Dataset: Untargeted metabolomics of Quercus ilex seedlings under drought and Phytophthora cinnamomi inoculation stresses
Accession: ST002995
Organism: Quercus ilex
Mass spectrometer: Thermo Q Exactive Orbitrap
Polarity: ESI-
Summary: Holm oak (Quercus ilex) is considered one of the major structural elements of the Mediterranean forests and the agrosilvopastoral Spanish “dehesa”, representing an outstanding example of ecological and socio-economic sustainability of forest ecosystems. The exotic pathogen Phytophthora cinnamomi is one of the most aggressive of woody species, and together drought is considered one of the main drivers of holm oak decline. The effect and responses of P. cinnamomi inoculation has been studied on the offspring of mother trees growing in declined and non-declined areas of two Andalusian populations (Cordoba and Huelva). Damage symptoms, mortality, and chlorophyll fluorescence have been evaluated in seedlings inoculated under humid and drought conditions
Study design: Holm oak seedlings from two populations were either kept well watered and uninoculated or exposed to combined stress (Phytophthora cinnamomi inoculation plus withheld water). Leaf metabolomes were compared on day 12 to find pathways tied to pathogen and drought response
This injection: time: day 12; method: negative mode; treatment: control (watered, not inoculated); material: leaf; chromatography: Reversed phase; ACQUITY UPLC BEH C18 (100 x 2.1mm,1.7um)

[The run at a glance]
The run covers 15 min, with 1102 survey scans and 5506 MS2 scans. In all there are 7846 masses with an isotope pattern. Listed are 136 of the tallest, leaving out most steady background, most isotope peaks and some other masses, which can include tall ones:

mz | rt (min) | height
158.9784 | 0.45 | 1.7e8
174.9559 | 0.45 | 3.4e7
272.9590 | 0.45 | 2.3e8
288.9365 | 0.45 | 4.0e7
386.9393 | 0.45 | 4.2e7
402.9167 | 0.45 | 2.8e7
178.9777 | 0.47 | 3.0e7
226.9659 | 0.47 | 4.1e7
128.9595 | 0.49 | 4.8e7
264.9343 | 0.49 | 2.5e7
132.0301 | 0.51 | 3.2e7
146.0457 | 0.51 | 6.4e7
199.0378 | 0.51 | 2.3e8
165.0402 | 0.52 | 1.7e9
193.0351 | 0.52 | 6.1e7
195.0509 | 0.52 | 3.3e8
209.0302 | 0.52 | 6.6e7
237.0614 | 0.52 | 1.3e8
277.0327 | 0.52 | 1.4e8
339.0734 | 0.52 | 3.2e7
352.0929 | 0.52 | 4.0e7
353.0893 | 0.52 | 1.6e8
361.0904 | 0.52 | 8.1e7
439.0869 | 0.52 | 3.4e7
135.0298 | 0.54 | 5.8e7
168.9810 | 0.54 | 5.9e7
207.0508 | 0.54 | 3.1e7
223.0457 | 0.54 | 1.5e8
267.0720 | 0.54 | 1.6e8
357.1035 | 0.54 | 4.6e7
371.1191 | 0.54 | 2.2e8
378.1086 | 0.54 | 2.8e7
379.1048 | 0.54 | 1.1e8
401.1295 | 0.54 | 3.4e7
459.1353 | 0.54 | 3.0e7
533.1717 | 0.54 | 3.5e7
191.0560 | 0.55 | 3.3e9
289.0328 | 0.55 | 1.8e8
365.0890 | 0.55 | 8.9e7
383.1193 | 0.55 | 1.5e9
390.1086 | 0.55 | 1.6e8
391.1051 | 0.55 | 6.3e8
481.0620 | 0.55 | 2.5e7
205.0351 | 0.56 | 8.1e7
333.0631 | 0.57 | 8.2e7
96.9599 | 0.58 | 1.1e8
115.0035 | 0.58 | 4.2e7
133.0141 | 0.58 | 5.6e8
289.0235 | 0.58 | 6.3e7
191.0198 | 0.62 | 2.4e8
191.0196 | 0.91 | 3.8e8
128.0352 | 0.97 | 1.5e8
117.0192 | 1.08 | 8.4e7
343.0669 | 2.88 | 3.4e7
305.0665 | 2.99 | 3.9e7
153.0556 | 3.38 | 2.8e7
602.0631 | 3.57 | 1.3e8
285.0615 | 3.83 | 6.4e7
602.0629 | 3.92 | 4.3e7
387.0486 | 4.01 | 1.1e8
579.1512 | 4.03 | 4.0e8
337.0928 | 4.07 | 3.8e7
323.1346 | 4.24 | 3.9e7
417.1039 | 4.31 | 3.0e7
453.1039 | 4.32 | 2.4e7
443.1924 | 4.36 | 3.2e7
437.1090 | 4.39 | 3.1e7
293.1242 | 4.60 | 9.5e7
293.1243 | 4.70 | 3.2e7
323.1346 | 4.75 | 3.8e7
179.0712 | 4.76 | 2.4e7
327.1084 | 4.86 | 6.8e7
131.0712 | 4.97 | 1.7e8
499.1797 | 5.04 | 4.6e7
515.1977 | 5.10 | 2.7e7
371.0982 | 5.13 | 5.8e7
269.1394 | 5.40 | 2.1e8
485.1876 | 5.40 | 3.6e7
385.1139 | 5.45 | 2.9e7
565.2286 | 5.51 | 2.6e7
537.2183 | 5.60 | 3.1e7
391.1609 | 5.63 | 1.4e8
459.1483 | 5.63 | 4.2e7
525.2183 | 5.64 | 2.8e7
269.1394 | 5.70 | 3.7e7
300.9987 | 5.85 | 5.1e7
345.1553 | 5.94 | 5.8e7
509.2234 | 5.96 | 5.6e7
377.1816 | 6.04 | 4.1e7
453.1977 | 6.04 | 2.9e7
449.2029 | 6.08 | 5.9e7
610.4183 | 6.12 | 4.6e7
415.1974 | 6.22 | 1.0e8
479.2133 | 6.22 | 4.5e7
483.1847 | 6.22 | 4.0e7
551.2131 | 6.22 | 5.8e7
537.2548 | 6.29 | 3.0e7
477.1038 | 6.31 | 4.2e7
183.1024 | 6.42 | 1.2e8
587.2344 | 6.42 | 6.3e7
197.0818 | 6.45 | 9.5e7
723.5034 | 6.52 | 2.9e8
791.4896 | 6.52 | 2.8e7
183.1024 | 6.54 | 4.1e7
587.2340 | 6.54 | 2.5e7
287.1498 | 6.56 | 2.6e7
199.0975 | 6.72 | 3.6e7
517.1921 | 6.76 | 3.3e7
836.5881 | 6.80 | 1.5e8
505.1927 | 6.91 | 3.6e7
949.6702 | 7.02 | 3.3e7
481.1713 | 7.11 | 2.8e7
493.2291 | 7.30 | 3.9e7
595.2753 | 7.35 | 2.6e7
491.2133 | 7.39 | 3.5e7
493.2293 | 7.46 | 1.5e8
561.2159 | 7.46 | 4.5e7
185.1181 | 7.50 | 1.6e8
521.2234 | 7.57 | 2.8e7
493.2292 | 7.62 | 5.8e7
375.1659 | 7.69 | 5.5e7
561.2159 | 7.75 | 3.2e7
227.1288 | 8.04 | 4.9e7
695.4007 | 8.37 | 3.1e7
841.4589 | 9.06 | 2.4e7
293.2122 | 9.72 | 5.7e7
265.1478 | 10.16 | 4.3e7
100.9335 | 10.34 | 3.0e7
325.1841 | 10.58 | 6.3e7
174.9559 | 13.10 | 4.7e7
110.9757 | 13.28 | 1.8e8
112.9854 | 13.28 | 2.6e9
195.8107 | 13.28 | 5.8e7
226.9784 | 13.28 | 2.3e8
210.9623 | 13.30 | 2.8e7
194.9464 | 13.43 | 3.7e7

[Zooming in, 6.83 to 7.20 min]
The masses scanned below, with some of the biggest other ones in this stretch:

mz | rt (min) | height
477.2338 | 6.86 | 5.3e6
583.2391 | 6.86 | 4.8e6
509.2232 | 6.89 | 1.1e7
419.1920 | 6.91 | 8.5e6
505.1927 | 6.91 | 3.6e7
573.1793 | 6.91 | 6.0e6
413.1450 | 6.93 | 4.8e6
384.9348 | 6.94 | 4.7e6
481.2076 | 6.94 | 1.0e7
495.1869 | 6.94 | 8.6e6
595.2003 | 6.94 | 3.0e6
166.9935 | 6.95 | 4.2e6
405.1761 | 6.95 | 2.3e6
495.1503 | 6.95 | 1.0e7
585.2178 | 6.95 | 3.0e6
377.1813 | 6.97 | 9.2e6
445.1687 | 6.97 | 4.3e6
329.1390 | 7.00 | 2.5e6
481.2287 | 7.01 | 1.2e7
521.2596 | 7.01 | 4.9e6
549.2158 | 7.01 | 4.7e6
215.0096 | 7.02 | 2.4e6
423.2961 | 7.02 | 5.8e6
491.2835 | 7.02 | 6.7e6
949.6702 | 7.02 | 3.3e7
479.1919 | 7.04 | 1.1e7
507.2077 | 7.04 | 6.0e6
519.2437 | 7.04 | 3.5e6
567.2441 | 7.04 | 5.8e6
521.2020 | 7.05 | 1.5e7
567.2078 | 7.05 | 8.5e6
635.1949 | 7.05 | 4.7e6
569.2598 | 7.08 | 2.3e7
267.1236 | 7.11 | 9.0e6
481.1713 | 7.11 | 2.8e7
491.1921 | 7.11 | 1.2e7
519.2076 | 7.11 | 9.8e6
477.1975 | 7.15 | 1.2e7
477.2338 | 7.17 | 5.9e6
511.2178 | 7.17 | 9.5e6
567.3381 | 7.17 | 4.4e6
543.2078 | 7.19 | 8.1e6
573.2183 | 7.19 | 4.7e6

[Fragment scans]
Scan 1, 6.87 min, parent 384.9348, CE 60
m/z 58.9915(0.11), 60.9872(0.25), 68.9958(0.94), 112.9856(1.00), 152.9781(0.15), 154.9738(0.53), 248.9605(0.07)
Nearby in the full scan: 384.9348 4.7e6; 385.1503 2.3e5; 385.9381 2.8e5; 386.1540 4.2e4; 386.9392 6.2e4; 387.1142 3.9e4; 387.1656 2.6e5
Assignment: Likely inorganic or metal-containing ion.

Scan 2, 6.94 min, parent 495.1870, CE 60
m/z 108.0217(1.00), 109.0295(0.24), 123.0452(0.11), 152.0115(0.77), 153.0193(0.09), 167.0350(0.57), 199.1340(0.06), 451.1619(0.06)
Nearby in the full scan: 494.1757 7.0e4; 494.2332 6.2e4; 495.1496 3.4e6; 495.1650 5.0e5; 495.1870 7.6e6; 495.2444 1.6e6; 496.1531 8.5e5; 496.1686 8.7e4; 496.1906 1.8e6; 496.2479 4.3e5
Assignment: Likely formula C24H32O11 ([M-H]-, ion C24H31O11-).
Peak assignments:
- 108.0217: C6H4O2-•
- 109.0295: C6H5O2-
- 123.0452: C7H7O2-
- 152.0115: C7H4O4-•
- 153.0193: C7H5O4-
- 167.0350: C8H7O4-
- 199.1340: C11H19O3-
- 451.1619: C22H27O10-

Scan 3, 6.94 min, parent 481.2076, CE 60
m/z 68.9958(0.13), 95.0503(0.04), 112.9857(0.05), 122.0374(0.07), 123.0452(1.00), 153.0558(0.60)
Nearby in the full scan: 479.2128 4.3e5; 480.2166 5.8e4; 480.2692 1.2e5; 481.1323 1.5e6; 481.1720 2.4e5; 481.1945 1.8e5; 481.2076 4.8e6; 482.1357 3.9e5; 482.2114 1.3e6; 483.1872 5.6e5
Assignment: Ion formula C24H33O10-; adduct and structure open.
Peak assignments:
- 95.0503: C6H7O-
- 123.0452: C7H7O2-
- 153.0558: C8H9O3-

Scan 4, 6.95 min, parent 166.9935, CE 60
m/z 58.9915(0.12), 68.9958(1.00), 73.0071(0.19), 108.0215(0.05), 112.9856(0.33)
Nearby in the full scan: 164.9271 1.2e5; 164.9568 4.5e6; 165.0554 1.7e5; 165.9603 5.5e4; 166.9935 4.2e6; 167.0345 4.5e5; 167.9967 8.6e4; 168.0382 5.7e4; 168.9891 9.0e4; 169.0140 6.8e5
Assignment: Likely Hexafluoro-2-propanol, OC(C(F)(F)F)C(F)(F)F (C3H2F6O, [M-H]-).
Chance of each structure for C3H2F6O [M-H]-:
- Hexafluoro-2-propanol, OC(C(F)(F)F)C(F)(F)F: 0.72
- not listed: 0.28
Peak assignments:
- 68.9958: CF3-

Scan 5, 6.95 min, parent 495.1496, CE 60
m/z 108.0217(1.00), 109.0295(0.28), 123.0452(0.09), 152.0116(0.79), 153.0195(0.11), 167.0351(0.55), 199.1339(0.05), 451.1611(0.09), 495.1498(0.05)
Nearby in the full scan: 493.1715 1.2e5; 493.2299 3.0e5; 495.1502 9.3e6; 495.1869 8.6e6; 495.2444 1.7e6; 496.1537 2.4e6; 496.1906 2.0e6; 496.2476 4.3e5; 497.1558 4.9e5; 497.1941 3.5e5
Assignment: Likely formula C23H28O12 ([M-H]-, ion C23H27O12-).
Peak assignments:
- 108.0217: C6H4O2-•
- 109.0295: C6H5O2-
- 123.0452: C7H7O2-
- 152.0116: C7H4O4-•
- 153.0195: C7H5O4-
- 167.0351: C8H7O4-
- 199.1339: C11H19O3-
- 451.1611: C22H27O10-
- 495.1498: C23H27O12- (precursor)

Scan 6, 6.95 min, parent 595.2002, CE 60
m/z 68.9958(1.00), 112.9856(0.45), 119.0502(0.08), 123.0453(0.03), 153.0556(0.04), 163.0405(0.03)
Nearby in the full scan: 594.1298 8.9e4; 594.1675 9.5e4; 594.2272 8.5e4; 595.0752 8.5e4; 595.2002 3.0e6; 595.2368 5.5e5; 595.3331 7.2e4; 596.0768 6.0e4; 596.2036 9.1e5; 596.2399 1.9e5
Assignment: Ion formula C26H34F3O12-; adduct and structure open. Another ion of the same compound would help confirm this.
Peak assignments:
- 68.9958: CF3-
- 112.9856: C2F3O2-
- 119.0502: C8H7O-
- 153.0556: C8H9O3-

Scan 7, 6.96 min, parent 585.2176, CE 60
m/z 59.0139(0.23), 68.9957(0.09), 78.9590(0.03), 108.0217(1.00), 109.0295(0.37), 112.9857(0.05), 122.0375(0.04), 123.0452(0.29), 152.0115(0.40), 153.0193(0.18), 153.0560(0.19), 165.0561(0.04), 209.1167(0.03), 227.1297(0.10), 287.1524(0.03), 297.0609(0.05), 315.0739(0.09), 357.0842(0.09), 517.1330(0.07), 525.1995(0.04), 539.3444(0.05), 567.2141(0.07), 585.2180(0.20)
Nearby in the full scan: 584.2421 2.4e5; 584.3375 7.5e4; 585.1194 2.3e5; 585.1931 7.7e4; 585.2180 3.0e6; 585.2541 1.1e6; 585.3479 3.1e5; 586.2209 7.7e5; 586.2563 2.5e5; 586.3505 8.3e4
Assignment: Likely formula C27H38O14 ([M-H]-, ion C27H37O14-).
Peak assignments:
- 59.0139: C2H3O2-
- 108.0217: C6H4O2-•
- 109.0295: C6H5O2-
- 123.0452: C7H7O2-
- 152.0115: C7H4O4-•
- 153.0193: C7H5O4-
- 153.0560: C8H9O3-
- 165.0561: C9H9O3-
- 227.1297: C12H19O4-
- 297.0609: C13H13O8-
- 525.1995: C25H33O12-
- 585.2180: C27H37O14- (precursor)

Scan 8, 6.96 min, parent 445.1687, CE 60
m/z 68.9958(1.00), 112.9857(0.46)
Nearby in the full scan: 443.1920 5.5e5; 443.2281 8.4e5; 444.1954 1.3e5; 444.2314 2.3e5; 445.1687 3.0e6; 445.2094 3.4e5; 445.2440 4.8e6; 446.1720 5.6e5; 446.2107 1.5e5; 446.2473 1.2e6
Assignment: Tentative composition C18H30NaO11-. Another ion of the same compound would help confirm this. The spectrum may be mixed.
Peak assignments:
- 68.9958: CH2NaO2-
- 112.9857: C2H2NaO4-

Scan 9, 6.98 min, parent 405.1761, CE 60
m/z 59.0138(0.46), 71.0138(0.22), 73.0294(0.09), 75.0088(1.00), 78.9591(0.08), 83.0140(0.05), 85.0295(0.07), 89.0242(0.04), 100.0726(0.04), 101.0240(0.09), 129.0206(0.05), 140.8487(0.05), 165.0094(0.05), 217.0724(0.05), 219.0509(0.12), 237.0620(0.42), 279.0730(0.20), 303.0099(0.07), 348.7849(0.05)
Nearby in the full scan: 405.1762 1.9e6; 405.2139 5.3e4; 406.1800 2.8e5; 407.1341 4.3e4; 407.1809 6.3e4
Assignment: Tentative composition C18H29O10-.
Peak assignments:
- 59.0138: C2H3O2-
- 71.0138: C3H3O2-
- 73.0294: C3H5O2-
- 75.0088: C2H3O3-
- 83.0140: C4H3O2-
- 85.0295: C4H5O2-
- 89.0242: C3H5O3-
- 101.0240: C4H5O3-
- 217.0724: C9H13O6-
- 219.0509: C8H11O7-
- 237.0620: C8H13O8-
- 279.0730: C10H15O9-

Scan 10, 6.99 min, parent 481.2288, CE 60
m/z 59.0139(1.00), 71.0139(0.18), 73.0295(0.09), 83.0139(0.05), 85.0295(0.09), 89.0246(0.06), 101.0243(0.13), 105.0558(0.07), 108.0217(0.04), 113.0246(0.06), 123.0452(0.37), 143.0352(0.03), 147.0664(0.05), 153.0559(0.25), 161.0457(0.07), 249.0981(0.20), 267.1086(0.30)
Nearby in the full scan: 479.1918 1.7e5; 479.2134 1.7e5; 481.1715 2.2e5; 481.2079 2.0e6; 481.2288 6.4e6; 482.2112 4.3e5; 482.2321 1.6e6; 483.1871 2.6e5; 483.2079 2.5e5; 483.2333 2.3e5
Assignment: Ion formula C21H37O12-; adduct and structure open.
Peak assignments:
- 59.0139: C2H3O2-
- 71.0139: C3H3O2-
- 73.0295: C3H5O2-
- 83.0139: C4H3O2-
- 85.0295: C4H5O2-
- 89.0246: C3H5O3-
- 101.0243: C4H5O3-
- 105.0558: C4H9O3-
- 113.0246: C5H5O3-
- 123.0452: C7H7O2-
- 147.0664: C6H11O4-
- 153.0559: C8H9O3-
- 161.0457: C6H9O5-
- 249.0981: C10H17O7-
- 267.1086: C10H19O8-

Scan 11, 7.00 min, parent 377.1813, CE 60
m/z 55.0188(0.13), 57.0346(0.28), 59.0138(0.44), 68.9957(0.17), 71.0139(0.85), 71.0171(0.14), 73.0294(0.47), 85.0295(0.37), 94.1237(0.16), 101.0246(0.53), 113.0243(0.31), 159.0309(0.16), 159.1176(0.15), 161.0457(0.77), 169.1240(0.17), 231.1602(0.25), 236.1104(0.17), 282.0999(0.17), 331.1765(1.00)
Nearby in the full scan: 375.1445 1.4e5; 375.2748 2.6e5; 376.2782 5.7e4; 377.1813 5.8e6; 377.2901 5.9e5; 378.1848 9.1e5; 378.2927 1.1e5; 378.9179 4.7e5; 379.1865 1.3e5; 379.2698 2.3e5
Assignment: Ion formula C17H29O9-; adduct and structure open. Likely class: Prenol lipids.
Peak assignments:
- 55.0188: C3H3O-
- 57.0346: C3H5O-
- 59.0138: C2H3O2-
- 71.0139: C3H3O2-
- 73.0294: C3H5O2-
- 85.0295: C4H5O2-
- 101.0246: C4H5O3-
- 113.0243: C5H5O3-
- 159.0309: C6H7O5-
- 159.1176: C12H15-
- 161.0457: C6H9O5-
- 169.1240: C10H17O2-
- 231.1602: C12H23O4-
- 331.1765: C16H27O7-

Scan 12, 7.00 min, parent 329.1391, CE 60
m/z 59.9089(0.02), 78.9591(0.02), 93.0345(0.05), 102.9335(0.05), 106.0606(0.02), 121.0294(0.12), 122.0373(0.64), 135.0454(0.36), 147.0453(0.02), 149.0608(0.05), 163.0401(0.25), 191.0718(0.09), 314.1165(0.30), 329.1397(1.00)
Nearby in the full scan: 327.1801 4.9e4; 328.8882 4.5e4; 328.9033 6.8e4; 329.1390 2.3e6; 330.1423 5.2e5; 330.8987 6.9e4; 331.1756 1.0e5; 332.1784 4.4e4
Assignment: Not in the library, but it fragments like heminordihydroguaiaretic acid (COc1cc(CC(C)C(C)Cc2ccc(O)c(O)c2)ccc1O) offset by +13.9793 = +O -H2. 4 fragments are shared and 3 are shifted. Formula C19H22O5, [M-H]-. Reads as CH2 oxidized to a carbonyl. The link is tentative.
Peak assignments:
- 93.0345: C6H5O-
- 121.0294: C7H5O2-
- 122.0373: C7H6O2-•
- 135.0454: C8H7O2-
- 149.0608: C9H9O2-
- 163.0401: C9H7O3-
- 191.0718: C11H11O3-
- 314.1165: C18H18O5-•
- 329.1397: C19H21O5- (precursor)

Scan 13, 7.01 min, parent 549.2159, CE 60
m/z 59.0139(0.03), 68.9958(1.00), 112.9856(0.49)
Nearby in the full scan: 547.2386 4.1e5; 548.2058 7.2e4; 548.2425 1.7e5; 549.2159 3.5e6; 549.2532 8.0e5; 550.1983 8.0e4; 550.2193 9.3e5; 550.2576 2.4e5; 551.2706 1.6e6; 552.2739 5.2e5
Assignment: Tentative composition C22H38NaO14-. Another ion of the same compound would help confirm this.
Peak assignments:
- 68.9958: CH2NaO2-
- 112.9856: C2H2NaO4-

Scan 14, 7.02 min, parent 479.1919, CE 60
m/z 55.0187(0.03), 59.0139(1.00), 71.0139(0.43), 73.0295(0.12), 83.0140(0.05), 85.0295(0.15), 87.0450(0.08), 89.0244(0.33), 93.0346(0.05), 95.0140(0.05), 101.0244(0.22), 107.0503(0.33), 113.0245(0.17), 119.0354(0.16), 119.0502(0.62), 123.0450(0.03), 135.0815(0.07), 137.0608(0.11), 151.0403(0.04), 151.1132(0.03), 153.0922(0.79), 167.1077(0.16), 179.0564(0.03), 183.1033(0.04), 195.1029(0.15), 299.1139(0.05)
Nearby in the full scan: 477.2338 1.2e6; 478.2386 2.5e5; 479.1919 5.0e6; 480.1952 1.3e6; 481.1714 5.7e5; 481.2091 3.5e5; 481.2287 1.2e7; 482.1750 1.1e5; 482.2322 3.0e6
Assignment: Likely formula C24H32O10 ([M-H]-, ion C24H31O10-).
Peak assignments:
- 59.0139: C2H3O2-
- 71.0139: C3H3O2-
- 73.0295: C3H5O2-
- 83.0140: C4H3O2-
- 85.0295: C4H5O2-
- 87.0450: C4H7O2-
- 89.0244: C3H5O3-
- 93.0346: C6H5O-
- 95.0140: C5H3O2-
- 101.0244: C4H5O3-
- 107.0503: C7H7O-
- 113.0245: C5H5O3-
- 119.0354: C4H7O4-
- 119.0502: C8H7O-
- 135.0815: C9H11O-
- 137.0608: C8H9O2-
- 153.0922: C9H13O2-
- 167.1077: C10H15O2-
- 183.1033: C10H15O3-
- 195.1029: C11H15O3-
- 299.1139: C14H19O7-

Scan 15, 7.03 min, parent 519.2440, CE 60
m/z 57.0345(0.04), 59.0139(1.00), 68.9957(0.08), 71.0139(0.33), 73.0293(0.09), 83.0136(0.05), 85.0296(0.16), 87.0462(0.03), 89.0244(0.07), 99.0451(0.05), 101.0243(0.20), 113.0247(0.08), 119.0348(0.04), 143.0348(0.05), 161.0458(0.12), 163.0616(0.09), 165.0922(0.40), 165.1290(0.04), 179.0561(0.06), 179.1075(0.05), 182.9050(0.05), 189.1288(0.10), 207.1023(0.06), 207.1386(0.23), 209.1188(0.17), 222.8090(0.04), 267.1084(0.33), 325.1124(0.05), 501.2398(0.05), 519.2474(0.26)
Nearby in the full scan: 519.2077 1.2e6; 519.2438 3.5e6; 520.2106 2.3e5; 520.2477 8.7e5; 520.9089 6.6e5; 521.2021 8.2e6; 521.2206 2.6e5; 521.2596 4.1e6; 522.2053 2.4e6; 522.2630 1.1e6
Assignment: Tentative composition C24H39O12-. The call may need more than this one scan.
Peak assignments:
- 57.0345: C3H5O-
- 59.0139: C2H3O2-
- 71.0139: C3H3O2-
- 73.0293: C3H5O2-
- 83.0136: C4H3O2-
- 85.0296: C4H5O2-
- 89.0244: C3H5O3-
- 99.0451: C5H7O2-
- 101.0243: C4H5O3-
- 113.0247: C5H5O3-
- 143.0348: C6H7O4-
- 161.0458: C6H9O5-
- 163.0616: C6H11O5-
- 165.0922: C10H13O2-
- 165.1290: C11H17O-
- 179.0561: C6H11O6-
- 179.1075: C11H15O2-
- 189.1288: C13H17O-
- 207.1023: C12H15O3-
- 207.1386: C13H19O2-
- 209.1188: C12H17O3-
- 267.1084: C10H19O8-
- 519.2474: C24H39O12- (precursor)

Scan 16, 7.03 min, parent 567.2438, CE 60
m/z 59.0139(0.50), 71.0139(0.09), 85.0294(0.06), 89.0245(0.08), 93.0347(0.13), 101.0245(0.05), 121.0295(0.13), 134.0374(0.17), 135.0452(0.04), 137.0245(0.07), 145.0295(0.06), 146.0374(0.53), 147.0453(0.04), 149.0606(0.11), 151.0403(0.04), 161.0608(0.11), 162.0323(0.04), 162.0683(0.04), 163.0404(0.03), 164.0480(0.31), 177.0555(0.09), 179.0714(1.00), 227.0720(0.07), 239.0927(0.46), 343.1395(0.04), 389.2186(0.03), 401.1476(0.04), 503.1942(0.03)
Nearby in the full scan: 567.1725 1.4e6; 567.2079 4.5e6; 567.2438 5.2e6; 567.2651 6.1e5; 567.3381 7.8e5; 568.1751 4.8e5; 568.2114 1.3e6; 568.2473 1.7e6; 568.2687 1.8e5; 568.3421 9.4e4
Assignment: Tentative composition C28H39O12-. The spectrum may be mixed.
Peak assignments:
- 59.0139: C2H3O2-
- 71.0139: C3H3O2-
- 85.0294: C4H5O2-
- 89.0245: C3H5O3-
- 93.0347: C6H5O-
- 101.0245: C4H5O3-
- 121.0295: C7H5O2-
- 134.0374: C8H6O2-•
- 137.0245: C7H5O3-
- 145.0295: C9H5O2-
- 146.0374: C9H6O2-•
- 147.0453: C9H7O2-
- 149.0606: C9H9O2-
- 161.0608: C10H9O2-
- 164.0480: C9H8O3-•
- 177.0555: C10H9O3-
- 179.0714: C10H11O3-
- 227.0720: C14H11O3-
- 239.0927: C12H15O5-

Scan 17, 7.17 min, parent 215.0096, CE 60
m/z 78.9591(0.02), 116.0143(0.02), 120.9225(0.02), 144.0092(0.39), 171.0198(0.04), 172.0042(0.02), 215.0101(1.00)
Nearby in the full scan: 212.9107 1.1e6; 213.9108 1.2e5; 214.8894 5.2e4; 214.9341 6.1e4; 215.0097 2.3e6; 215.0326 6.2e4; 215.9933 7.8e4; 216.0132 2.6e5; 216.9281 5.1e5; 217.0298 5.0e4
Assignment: Likely formula C10H4N2O4 ([M-H]-, ion C10H3N2O4-).
Chance of each structure for C10H4N2O4 [M-H]-:
- pyrrolo[3,4-f]isoindole-1,3,5,7-tetrone, O=c1[nH]c(=O)c2cc3c(=O)[nH]c(=O)c3cc12: 0.49
- pyrrolo[3,4-e]isoindole-1,3,6,8-tetrone, O=c1[nH]c(=O)c2c1ccc1c(=O)[nH]c(=O)c12: 0.11
- 3,5-diiminofuro[3,4-f][2]benzofuran-1,7-dione, N=c1oc(=O)c2cc3c(=O)oc(=N)c3cc12: 0.04
- not listed: 0.36

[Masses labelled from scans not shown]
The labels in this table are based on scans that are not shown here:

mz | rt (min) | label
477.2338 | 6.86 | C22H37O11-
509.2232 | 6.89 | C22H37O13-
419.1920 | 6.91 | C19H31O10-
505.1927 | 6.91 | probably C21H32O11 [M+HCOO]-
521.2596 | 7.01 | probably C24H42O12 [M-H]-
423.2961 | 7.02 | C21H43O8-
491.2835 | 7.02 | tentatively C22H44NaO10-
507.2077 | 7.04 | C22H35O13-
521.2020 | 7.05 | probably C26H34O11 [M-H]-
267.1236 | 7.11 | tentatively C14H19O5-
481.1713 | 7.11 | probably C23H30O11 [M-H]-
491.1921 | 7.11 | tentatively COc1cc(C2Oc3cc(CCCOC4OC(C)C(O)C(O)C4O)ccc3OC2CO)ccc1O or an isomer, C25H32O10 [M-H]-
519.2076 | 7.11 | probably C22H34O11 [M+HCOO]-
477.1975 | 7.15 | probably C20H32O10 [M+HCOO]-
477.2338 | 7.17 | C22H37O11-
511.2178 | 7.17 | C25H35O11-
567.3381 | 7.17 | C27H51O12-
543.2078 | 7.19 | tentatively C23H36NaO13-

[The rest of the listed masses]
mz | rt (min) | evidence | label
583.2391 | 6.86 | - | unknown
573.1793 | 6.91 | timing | probably [M+HCOO+HCOONa]- of the molecule that gives 505.1927 (C21H32O11)
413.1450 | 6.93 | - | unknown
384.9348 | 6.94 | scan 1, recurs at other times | probably an inorganic or metal-containing ion (perhaps background, or a peak's tail)
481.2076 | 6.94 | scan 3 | C24H33O10-
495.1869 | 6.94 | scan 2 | probably C24H32O11 [M-H]-
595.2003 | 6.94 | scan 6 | probably C26H34F3O12-
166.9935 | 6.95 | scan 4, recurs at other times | likely Hexafluoro-2-propanol, C3H2F6O [M-H]- (perhaps background, or a peak's tail)
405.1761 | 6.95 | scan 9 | tentatively C18H29O10-
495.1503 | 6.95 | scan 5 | probably C23H28O12 [M-H]-
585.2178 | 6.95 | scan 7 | probably C27H38O14 [M-H]-
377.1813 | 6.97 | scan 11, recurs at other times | C17H29O9- (perhaps background, or a peak's tail)
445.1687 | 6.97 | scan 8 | tentatively C18H30NaO11- (the spectrum may be mixed)
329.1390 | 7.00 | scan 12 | probably C19H22O5 [M-H]-
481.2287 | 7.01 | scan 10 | C21H37O12-
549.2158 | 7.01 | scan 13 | tentatively C22H38NaO14-
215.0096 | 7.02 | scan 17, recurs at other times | probably C10H4N2O4 [M-H]- (perhaps background, or a peak's tail)
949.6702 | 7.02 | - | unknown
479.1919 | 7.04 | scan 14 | probably C24H32O10 [M-H]-
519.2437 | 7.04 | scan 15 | tentatively C24H39O12-
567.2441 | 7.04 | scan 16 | tentatively C28H39O12- (the spectrum may be mixed)
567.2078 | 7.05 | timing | probably [M+HCOO]- of the molecule that gives 521.2020 (C26H34O11)
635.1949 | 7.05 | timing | probably [M+CF3COO]- of the molecule that gives 521.2020 (C26H34O11)
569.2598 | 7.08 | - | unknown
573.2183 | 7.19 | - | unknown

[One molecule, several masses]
- At 6.91 min, 2 masses probably come from one molecule, C21H32O11: 505.1927 [M+HCOO]- and 573.1793 [M+HCOO+HCOONa]-.
- At 7.05 min, 3 masses probably come from one molecule, C26H34O11: 521.2020 [M-H]-, 567.2078 [M+HCOO]- and 635.1949 [M+CF3COO]-.